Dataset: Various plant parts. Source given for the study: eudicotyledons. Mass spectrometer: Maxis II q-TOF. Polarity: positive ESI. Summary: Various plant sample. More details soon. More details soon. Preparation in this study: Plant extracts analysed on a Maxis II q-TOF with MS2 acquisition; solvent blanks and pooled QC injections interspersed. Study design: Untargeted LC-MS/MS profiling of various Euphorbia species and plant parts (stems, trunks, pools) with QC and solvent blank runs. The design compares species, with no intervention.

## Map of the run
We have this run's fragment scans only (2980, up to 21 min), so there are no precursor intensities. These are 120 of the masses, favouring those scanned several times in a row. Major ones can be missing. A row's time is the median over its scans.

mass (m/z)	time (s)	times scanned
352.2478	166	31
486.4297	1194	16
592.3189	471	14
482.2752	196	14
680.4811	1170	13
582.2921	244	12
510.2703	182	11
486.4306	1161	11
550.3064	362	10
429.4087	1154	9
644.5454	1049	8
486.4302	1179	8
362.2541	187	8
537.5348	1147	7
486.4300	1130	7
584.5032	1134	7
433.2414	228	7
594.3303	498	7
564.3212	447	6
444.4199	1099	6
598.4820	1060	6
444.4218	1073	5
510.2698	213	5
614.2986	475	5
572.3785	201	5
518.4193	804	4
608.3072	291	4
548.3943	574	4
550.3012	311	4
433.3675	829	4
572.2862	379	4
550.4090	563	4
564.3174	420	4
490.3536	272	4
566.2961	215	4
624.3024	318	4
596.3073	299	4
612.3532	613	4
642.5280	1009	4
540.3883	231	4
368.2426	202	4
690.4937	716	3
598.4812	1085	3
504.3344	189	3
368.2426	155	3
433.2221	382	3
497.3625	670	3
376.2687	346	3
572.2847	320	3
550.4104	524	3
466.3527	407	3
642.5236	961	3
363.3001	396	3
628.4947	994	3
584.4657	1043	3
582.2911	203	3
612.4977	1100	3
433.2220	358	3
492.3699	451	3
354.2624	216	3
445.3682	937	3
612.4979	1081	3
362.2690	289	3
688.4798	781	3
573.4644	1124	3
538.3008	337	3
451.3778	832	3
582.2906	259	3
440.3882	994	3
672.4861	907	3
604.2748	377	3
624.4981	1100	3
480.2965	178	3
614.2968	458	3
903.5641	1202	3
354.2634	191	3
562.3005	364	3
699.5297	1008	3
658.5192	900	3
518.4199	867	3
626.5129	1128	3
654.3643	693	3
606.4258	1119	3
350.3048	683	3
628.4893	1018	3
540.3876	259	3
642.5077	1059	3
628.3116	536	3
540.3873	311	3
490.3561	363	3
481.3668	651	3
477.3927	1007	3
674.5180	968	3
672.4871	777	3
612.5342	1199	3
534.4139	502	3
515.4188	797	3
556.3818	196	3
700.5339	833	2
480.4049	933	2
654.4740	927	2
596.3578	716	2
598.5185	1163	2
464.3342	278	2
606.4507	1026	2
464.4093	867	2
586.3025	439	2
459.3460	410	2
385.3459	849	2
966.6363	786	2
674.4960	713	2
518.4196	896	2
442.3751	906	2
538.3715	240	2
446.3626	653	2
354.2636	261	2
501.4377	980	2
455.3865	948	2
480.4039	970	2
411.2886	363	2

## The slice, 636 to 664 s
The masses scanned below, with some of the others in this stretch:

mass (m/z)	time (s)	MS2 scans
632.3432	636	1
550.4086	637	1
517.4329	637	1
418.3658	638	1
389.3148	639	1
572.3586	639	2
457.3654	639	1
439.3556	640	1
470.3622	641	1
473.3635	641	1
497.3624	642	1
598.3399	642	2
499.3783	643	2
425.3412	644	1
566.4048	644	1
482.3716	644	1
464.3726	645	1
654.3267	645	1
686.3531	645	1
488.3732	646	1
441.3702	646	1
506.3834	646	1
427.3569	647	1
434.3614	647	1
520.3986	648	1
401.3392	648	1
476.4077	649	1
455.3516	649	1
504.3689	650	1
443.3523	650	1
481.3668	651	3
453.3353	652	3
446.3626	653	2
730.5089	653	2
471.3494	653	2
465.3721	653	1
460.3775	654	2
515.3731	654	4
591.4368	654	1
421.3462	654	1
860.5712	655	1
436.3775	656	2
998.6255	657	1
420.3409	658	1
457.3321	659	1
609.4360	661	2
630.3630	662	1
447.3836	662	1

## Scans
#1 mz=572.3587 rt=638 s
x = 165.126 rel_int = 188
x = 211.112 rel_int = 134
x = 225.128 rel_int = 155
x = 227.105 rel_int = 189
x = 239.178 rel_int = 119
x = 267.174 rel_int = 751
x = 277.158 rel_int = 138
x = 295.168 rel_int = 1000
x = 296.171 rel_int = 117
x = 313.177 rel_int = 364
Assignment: Ion C33H50NO7+, likely [M+NH4]+ of C33H46O7; structure open. Confidence 0.98. Likely class: Prenol lipids.
Fragment ions: 313.177 = C20H25O3+; 295.168 = C20H23O2+; 277.158 = C20H21O+; 267.174 = C19H23O+; 239.178 = C18H23+; 227.105 = C15H15O2+; 225.128 = C16H17O+; 211.112 = C15H15O+; 165.126 = C11H17O+

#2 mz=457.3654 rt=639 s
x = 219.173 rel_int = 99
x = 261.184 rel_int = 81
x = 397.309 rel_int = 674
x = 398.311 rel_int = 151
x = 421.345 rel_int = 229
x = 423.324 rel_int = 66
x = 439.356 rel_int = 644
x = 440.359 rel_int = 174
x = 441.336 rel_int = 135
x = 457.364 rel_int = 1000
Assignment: Ion C30H49O3+, likely [M+H]+ of C30H48O3; structure open. Confidence 0.86.
Fragment ions: 457.364 = precursor; 441.336 = C29H45O3+; 439.356 = C30H47O2+; 423.324 = C29H43O2+; 421.345 = C30H45O+; 397.309 = C27H41O2+; 261.184 = C17H25O2+; 219.173 = C15H23O+

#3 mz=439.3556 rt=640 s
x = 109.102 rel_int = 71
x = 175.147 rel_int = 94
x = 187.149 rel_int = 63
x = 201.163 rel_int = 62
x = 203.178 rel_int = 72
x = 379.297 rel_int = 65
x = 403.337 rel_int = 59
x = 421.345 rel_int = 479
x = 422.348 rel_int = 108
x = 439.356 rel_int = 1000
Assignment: Ion formula C30H47O2+; adduct and structure open. Confidence 0.98.
Fragment ions: 439.356 = precursor; 421.345 = C30H45O+; 403.337 = C30H43+; 379.297 = C27H39O+; 201.163 = C15H21+; 187.149 = C14H19+; 175.147 = C13H19+; 109.102 = C8H13+

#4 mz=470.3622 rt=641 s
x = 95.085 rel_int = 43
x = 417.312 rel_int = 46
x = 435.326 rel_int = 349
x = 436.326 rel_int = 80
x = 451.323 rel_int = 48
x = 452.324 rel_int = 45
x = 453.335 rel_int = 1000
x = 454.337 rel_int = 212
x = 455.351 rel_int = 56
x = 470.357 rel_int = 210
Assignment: Ion C30H48NO3+, likely [M+NH4]+ of C30H44O3; structure open. Confidence 0.96.
Fragment ions: 470.357 = precursor; 453.335 = C30H45O3+; 435.326 = C30H43O2+; 417.312 = C30H41O+; 95.085 = C7H11+

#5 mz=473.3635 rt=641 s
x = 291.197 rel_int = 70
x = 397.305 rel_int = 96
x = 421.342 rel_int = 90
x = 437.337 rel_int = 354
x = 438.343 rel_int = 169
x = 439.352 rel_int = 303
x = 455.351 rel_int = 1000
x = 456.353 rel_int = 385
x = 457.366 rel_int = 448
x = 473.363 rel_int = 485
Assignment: Ion C30H49O4+, likely [M+H]+ of C30H48O4; structure open. A better scan would help confirm this. Confidence 0.75.
Fragment ions: 473.363 = precursor; 455.351 = C30H47O3+; 437.337 = C30H45O2+; 397.305 = C27H41O2+; 291.197 = C18H27O3+
Possible structures for C30H48O4 [M+H]+ (probability): Wilfolic acid C, CC1C(=O)C(O)CC2C1(C)CCC1C2(C)CCC2(C)C3CC(C)(C(=O)O)CCC3(C)CCC12C: 0.16; none of these: 0.84

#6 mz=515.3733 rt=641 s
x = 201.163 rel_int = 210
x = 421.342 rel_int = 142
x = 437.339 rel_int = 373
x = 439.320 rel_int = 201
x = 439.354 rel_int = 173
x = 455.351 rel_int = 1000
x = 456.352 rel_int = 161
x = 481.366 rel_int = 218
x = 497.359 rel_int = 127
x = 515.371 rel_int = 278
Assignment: Ion formula C32H51O5+; adduct and structure open. Confidence 1.00.
Fragment ions: 515.371 = precursor; 497.359 = C32H49O4+; 455.351 = C30H47O3+; 439.354 = C30H47O2+; 439.320 = C29H43O3+; 437.339 = C30H45O2+; 421.342 = C30H45O+; 201.163 = C15H21+

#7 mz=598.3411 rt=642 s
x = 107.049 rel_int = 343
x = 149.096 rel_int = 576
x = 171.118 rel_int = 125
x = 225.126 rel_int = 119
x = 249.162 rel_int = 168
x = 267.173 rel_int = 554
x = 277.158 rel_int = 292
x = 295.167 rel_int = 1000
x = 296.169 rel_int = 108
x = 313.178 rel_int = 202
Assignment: Ion C34H48NO8+, likely [M+NH4]+ of C34H44O8; structure open. Confidence 0.95. Likely class: Prenol lipids.
Fragment ions: 313.178 = C20H25O3+; 295.167 = C20H23O2+; 277.158 = C20H21O+; 267.173 = C19H23O+; 249.162 = C19H21+; 225.126 = C16H17O+; 171.118 = C13H15+; 149.096 = C10H13O+; 107.049 = C7H7O+

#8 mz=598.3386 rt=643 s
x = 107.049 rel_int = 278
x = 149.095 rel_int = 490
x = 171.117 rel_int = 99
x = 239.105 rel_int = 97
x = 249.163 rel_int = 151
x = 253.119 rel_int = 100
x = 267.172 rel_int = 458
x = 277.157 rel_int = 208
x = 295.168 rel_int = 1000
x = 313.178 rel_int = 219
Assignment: Ion C34H48NO8+, likely [M+NH4]+ of C34H44O8; structure open. Confidence 0.96. Likely class: Prenol lipids.
Fragment ions: 313.178 = C20H25O3+; 295.168 = C20H23O2+; 277.157 = C20H21O+; 267.172 = C19H23O+; 253.119 = C17H17O2+; 249.163 = C19H21+; 239.105 = C16H15O2+; 171.117 = C13H15+; 149.095 = C10H13O+; 107.049 = C7H7O+

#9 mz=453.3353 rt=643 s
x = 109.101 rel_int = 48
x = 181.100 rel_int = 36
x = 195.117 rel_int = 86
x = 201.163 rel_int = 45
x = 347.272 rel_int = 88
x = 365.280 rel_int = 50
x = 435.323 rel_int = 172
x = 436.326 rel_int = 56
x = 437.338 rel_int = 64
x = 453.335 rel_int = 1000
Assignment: Ion formula probably C30H45O3+. Confidence 0.83.
Fragment ions: 453.335 = precursor; 435.323 = C30H43O2+; 365.280 = C26H37O+; 347.272 = C26H35+; 201.163 = C15H21+; 195.117 = C15H15+; 181.100 = C14H13+; 109.101 = C8H13+

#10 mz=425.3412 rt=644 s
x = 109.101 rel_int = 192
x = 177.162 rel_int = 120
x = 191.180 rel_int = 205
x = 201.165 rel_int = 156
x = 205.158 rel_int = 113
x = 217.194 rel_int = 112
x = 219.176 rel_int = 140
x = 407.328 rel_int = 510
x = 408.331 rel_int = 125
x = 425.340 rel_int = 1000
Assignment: Ion formula C29H45O2+; adduct and structure open. Confidence 1.00.
Fragment ions: 425.340 = precursor; 407.328 = C29H43O+; 219.176 = C15H23O+; 217.194 = C16H25+; 205.158 = C14H21O+; 201.165 = C15H21+; 177.162 = C13H21+; 109.101 = C8H13+

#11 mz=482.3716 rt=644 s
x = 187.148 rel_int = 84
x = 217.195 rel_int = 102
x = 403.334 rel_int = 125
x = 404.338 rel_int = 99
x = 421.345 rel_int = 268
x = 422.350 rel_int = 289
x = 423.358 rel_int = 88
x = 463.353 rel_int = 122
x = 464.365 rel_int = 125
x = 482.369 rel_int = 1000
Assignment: Ion formula probably C32H49O3+. The selected precursor is its M+1 isotope peak. Confidence 0.88.

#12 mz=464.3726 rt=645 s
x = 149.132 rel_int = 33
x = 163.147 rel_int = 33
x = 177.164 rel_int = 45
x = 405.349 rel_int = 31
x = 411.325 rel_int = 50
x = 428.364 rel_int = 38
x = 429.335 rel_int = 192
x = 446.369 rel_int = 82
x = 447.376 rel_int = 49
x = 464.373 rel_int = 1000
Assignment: Ion formula probably C28H50NO4+. Another ion of the same compound would help confirm this. Confidence 0.66.
Fragment ions: 464.373 = precursor; 429.335 = C28H45O3+; 411.325 = C28H43O2+; 177.164 = C13H21+

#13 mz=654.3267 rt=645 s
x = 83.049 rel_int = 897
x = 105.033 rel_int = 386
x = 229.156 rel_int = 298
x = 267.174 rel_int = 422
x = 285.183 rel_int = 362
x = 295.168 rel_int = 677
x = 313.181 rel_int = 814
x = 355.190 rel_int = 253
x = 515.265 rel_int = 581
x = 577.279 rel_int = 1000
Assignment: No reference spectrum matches. Ranked ion formulas (unconfirmed): C36H48NO10+ 0.14.

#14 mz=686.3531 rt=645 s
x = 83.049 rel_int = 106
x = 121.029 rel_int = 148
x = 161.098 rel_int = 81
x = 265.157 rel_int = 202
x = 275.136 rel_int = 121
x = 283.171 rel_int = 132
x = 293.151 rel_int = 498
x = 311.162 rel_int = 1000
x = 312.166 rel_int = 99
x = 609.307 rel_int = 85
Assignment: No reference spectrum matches. Ranked ion formulas (unconfirmed): C37H52NO11+ 0.22.

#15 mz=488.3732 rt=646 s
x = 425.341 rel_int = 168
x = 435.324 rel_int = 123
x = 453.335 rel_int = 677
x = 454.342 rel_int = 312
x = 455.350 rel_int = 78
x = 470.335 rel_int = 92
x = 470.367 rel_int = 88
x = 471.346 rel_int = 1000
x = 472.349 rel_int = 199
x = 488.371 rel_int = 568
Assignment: Ion C30H50NO4+, likely [M+NH4]+ of C30H46O4; structure open. Confidence 0.96.
Fragment ions: 488.371 = precursor; 471.346 = C30H47O4+; 470.367 = C30H48NO3+; 453.335 = C30H45O3+; 435.324 = C30H43O2+; 425.341 = C29H45O2+

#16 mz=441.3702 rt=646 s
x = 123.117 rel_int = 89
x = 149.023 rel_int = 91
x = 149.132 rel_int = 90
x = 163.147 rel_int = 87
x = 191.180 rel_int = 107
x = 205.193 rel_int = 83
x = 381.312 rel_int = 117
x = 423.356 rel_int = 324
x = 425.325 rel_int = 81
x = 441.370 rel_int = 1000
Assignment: Ion formula C30H49O2+; adduct and structure open. Confidence 1.00.
Fragment ions: 441.370 = precursor; 423.356 = C30H47O+; 381.312 = C27H41O+; 205.193 = C15H25+

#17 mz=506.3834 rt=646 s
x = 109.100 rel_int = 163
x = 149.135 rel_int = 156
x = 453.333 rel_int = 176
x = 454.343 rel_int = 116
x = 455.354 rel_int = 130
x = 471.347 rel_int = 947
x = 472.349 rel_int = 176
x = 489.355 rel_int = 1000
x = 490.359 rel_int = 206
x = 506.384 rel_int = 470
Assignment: Ion formula probably C30H52NO5+. Confidence 0.75.
Fragment ions: 506.384 = precursor; 489.355 = C30H49O5+; 471.347 = C30H47O4+; 453.333 = C30H45O3+; 109.100 = C8H13+

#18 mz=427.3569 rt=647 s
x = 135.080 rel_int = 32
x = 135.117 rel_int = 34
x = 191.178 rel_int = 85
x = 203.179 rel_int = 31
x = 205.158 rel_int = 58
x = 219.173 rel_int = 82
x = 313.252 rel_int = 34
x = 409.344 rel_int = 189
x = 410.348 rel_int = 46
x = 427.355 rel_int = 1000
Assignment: Ion C29H47O2+, likely [M+H]+ of C29H46O2; structure open. Confidence 0.97. Likely class: Prenol lipids.
Fragment ions: 427.355 = precursor; 409.344 = C29H45O+; 313.252 = C22H33O+; 219.173 = C15H23O+; 205.158 = C14H21O+; 135.080 = C9H11O+

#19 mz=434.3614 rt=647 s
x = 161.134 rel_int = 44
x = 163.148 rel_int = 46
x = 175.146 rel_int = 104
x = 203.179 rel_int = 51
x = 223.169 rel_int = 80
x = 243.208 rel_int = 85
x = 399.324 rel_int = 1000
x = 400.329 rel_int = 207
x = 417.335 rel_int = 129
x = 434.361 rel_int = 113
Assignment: Ion formula probably C27H48NO3+. Another ion of the same compound would help confirm this. Confidence 0.50.
Fragment ions: 434.361 = precursor; 417.335 = C27H45O3+; 399.324 = C27H43O2+; 243.208 = C18H27+; 223.169 = C14H23O2+; 175.146 = C13H19+

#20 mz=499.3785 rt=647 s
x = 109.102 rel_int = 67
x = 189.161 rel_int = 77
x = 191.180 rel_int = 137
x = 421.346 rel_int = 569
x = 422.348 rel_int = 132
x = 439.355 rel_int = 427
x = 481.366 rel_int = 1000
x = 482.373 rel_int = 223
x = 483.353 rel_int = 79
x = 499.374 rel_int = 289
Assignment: Ion formula C32H51O4+; adduct and structure open. Confidence 0.99.
Fragment ions: 499.374 = precursor; 481.366 = C32H49O3+; 439.355 = C30H47O2+; 421.346 = C30H45O+; 109.102 = C8H13+

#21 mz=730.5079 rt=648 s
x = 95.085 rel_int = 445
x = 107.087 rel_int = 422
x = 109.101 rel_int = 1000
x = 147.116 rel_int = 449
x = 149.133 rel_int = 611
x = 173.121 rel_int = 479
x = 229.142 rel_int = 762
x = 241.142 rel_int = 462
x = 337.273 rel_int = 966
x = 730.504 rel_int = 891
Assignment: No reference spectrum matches. Ranked ion formulas (unconfirmed): C39H72NO11+ 0.16. Fragments with one fitting formula: 107.087 C8H11+.

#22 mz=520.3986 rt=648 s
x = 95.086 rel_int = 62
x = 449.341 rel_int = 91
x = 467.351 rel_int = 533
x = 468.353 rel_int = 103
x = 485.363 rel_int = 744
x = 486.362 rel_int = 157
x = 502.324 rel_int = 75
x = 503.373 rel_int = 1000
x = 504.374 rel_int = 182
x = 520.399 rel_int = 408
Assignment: Ion C31H54NO5+, likely [M+NH4]+ of C31H50O5; structure open. Confidence 0.81.
Fragment ions: 520.399 = precursor; 503.373 = C31H51O5+; 486.362 = C30H48NO4+; 485.363 = C31H49O4+; 467.351 = C31H47O3+; 449.341 = C31H45O2+; 95.086 = C7H11+

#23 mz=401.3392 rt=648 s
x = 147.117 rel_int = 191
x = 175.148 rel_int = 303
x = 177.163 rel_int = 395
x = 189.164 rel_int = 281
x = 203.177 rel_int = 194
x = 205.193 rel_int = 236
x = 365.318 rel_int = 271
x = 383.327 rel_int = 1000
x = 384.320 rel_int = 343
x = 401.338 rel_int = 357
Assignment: Ion C27H45O2+, likely [M+H]+ of C27H44O2; structure open. Confidence 0.71.
Fragment ions: 401.338 = precursor; 383.327 = C27H43O+; 365.318 = C27H41+; 205.193 = C15H25+; 177.163 = C13H21+; 175.148 = C13H19+; 147.117 = C11H15+

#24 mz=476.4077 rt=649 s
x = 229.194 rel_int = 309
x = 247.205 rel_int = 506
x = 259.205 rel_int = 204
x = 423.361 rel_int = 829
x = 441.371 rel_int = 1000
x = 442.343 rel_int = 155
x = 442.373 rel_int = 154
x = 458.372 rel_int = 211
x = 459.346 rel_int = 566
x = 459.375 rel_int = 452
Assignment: Ion C30H54NO3+, likely [M+NH4]+ of C30H50O3; structure open. Confidence 0.96.
Fragment ions: 441.371 = C30H49O2+; 423.361 = C30H47O+; 259.205 = C18H27O+; 247.205 = C17H27O+; 229.194 = C17H25+

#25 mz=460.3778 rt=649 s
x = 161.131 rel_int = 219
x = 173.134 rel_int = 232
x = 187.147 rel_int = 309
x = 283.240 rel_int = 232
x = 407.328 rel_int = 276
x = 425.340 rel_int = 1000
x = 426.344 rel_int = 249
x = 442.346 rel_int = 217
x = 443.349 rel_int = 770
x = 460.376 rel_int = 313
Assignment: Ion C29H50NO3+, likely [M+NH4]+ of C29H46O3; structure open. Confidence 0.94.
Fragment ions: 460.376 = precursor; 443.349 = C29H47O3+; 425.340 = C29H45O2+; 407.328 = C29H43O+; 283.240 = C21H31+; 187.147 = C14H19+

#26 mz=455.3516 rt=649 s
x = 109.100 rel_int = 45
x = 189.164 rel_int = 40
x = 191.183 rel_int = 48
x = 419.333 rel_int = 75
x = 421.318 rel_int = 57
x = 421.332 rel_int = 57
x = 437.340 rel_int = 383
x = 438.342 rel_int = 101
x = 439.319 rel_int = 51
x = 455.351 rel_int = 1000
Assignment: Ion C30H47O3+, likely [M+H]+ of C30H46O3; structure open. Confidence 0.78.
Fragment ions: 455.351 = precursor; 439.319 = C29H43O3+; 437.340 = C30H45O2+; 419.333 = C30H43O+; 109.100 = C8H13+

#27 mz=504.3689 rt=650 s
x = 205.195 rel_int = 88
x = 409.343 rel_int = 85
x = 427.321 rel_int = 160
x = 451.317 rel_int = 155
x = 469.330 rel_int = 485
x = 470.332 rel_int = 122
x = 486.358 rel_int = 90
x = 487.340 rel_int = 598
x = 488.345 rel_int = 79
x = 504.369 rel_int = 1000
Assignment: Ion C30H50NO5+, likely [M+NH4]+ of C30H46O5; structure open. Confidence 0.74.
Fragment ions: 504.369 = precursor; 487.340 = C30H47O5+; 486.358 = C30H48NO4+; 469.330 = C30H45O4+; 451.317 = C30H43O3+; 427.321 = C28H43O3+; 409.343 = C29H45O+; 205.195 = C15H25+

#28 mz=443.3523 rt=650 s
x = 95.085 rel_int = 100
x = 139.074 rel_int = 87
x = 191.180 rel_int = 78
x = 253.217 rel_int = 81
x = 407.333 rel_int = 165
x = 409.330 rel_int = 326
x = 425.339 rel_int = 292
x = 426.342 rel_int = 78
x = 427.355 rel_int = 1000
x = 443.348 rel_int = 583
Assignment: Ion formula C29H47O3+; adduct and structure open. A better scan would help confirm this.

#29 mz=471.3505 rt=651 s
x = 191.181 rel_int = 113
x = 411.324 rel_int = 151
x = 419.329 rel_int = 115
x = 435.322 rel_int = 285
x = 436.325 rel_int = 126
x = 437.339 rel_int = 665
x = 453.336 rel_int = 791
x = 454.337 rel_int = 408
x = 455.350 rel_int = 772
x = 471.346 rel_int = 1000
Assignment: Ion C30H47O4+, likely [M+H]+ of C30H46O4; structure open.

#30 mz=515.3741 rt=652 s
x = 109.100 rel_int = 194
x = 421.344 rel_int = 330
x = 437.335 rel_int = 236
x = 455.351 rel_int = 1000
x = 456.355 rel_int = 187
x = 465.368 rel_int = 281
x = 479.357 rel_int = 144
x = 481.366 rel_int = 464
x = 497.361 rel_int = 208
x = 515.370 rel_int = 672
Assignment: Ion C32H51O5+, likely [M+H]+ of C32H50O5; structure open. Confidence 0.73.
Fragment ions: 515.370 = precursor; 497.361 = C32H49O4+; 479.357 = C32H47O3+; 455.351 = C30H47O3+; 437.335 = C30H45O2+; 421.344 = C30H45O+; 109.100 = C8H13+

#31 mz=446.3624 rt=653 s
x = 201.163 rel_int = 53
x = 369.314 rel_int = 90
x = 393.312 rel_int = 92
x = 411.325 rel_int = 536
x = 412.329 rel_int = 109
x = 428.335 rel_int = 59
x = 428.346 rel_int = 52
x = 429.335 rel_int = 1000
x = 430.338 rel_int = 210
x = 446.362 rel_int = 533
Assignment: Ion formula C28H48NO3+; adduct and structure open. Confidence 1.00.
Fragment ions: 446.362 = precursor; 429.335 = C28H45O3+; 411.325 = C28H43O2+; 393.312 = C28H41O+; 369.314 = C26H41O+; 201.163 = C15H21+

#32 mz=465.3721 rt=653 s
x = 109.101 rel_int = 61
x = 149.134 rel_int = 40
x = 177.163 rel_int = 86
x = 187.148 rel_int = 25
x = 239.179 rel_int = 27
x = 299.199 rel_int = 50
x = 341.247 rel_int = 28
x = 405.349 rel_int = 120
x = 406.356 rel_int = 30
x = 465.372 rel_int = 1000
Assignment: Ion formula C32H49O2+; adduct and structure open. Confidence 0.96.
Fragment ions: 465.372 = precursor; 405.349 = C30H45+; 341.247 = C23H33O2+; 299.199 = C20H27O2+; 239.179 = C18H23+; 187.148 = C14H19+; 177.163 = C13H21+; 109.101 = C8H13+

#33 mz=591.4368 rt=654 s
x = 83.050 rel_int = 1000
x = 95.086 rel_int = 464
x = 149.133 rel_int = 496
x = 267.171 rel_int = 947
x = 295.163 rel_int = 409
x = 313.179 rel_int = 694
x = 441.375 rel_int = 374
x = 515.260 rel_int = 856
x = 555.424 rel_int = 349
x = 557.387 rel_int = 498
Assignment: Ion formula probably C34H59N2O6+. Another ion of the same compound would help confirm this. Confidence 0.52.
Fragment ions: 441.375 = C30H49O2+; 295.163 = C15H23N2O4+; 95.086 = C7H11+; 83.050 = C5H7O+

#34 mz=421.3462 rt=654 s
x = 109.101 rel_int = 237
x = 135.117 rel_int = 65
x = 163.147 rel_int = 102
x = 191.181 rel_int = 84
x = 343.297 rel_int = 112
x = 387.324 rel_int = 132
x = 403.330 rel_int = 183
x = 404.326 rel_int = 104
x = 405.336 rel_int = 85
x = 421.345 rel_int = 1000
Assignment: Ion formula C30H45O+; adduct and structure open. Another ion of the same compound would help confirm this. Confidence 0.93.
Fragment ions: 421.345 = precursor; 403.330 = C30H43+; 343.297 = C24H39O+; 109.101 = C8H13+

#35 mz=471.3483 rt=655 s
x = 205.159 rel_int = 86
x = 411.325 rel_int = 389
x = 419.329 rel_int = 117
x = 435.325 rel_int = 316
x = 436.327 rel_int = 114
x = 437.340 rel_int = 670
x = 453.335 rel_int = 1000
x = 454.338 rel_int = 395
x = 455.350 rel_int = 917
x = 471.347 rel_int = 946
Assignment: Ion C30H47O4+, likely [M+H]+ of C30H46O4; structure open. Confidence 0.77.
Fragment ions: 471.347 = precursor; 453.335 = C30H45O3+; 435.325 = C30H43O2+; 411.325 = C28H43O2+; 205.159 = C14H21O+

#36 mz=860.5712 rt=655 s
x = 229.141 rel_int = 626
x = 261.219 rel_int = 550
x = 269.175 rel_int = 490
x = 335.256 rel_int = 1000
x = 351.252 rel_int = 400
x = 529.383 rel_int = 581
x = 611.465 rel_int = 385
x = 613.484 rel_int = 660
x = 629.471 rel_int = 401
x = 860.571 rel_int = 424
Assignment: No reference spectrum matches. Formula: undetermined.

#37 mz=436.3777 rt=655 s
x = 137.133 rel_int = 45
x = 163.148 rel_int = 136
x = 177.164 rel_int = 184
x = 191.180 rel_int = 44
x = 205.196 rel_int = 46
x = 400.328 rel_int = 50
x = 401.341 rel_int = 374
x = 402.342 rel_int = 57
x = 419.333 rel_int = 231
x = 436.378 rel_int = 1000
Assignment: Ion formula probably C27H50NO3+. Confidence 0.80.
Fragment ions: 436.378 = precursor; 401.341 = C27H45O2+; 205.196 = C15H25+; 177.164 = C13H21+; 137.133 = C10H17+

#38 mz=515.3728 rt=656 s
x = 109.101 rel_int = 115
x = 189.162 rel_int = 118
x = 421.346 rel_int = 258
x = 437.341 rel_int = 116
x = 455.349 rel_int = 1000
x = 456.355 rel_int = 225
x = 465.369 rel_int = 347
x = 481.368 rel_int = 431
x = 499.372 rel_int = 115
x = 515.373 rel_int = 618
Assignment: Ion C32H51O5+, likely [M+H]+ of C32H50O5; structure open. Confidence 0.74.
Fragment ions: 515.373 = precursor; 455.349 = C30H47O3+; 437.341 = C30H45O2+; 421.346 = C30H45O+; 109.101 = C8H13+

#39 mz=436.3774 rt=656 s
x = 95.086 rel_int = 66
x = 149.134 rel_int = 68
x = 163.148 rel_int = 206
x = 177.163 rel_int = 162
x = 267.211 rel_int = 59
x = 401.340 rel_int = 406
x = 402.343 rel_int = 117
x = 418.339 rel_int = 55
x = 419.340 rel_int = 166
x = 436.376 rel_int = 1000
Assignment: Ion formula probably C27H50NO3+. Confidence 0.80.
Fragment ions: 436.376 = precursor; 401.340 = C27H45O2+; 177.163 = C13H21+; 95.086 = C7H11+

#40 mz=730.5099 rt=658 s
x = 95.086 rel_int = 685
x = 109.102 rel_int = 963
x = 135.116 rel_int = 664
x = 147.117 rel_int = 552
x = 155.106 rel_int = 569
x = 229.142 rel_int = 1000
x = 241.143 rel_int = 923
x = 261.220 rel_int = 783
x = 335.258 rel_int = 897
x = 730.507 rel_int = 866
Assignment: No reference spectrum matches. Ranked ion formulas (unconfirmed): C39H72NO11+ 0.12. Fragments with one fitting formula: 109.102 C8H13+, 95.086 C7H11+.

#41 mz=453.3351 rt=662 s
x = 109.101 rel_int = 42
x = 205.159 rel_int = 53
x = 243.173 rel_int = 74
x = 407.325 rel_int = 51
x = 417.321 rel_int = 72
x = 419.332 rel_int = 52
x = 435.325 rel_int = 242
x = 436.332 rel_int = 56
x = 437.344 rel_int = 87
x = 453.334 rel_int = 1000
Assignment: Ion formula probably C30H45O3+. Confidence 0.82.
Fragment ions: 453.334 = precursor; 435.325 = C30H43O2+; 407.325 = C29H43O+; 243.173 = C17H23O+; 205.159 = C14H21O+; 109.101 = C8H13+

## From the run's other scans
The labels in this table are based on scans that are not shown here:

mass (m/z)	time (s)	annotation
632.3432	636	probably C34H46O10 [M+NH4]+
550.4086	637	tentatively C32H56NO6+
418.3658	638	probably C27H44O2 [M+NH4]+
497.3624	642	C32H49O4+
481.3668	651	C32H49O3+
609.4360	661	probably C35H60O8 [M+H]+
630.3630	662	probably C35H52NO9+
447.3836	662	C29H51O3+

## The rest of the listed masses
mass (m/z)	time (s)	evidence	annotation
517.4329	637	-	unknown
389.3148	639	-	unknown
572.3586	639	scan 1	probably C33H46O7 [M+NH4]+
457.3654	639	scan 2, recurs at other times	probably C30H48O3 [M+H]+ (perhaps background, or a peak's tail)
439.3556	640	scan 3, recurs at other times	C30H47O2+ (perhaps background, or a peak's tail)
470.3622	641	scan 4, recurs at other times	probably C30H44O3 [M+NH4]+ (perhaps background, or a peak's tail)
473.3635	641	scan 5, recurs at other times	probably C30H48O4 [M+H]+ (perhaps background, or a peak's tail)
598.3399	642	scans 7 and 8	probably C34H44O8 [M+NH4]+
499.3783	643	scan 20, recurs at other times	C32H51O4+ (perhaps background, or a peak's tail)
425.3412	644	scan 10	C29H45O2+
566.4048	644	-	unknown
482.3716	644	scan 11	perhaps an isotope peak of C32H49O3+
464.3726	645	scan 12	tentatively C28H50NO4+
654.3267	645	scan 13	unknown
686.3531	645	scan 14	unknown
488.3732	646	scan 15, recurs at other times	probably C30H46O4 [M+NH4]+ (perhaps background, or a peak's tail)
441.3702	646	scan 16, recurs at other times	C30H49O2+ (perhaps background, or a peak's tail)
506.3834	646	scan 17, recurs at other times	tentatively C30H52NO5+ (perhaps background, or a peak's tail)
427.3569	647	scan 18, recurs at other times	probably C29H46O2 [M+H]+ (perhaps background, or a peak's tail)
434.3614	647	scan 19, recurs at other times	tentatively C27H48NO3+ (perhaps background, or a peak's tail)
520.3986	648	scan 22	probably C31H50O5 [M+NH4]+
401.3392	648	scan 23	probably C27H44O2 [M+H]+
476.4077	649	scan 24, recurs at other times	probably C30H50O3 [M+NH4]+ (perhaps background, or a peak's tail)
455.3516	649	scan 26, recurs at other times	probably C30H46O3 [M+H]+ (perhaps background, or a peak's tail)
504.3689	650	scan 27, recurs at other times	probably C30H46O5 [M+NH4]+ (perhaps background, or a peak's tail)
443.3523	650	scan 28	probably C29H47O3+
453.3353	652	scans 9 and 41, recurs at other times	tentatively C30H45O3+ (perhaps background, or a peak's tail)
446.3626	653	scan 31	C28H48NO3+
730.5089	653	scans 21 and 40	unknown
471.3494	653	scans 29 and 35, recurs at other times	probably C30H46O4 [M+H]+ (perhaps background, or a peak's tail)
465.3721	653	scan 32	C32H49O2+
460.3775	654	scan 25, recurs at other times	probably C29H46O3 [M+NH4]+ (perhaps background, or a peak's tail)
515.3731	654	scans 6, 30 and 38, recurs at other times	probably C32H50O5 [M+H]+ (perhaps background, or a peak's tail)
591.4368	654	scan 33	tentatively C34H59N2O6+
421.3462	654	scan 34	probably C30H45O+
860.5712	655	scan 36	unknown
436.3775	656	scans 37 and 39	tentatively C27H50NO3+
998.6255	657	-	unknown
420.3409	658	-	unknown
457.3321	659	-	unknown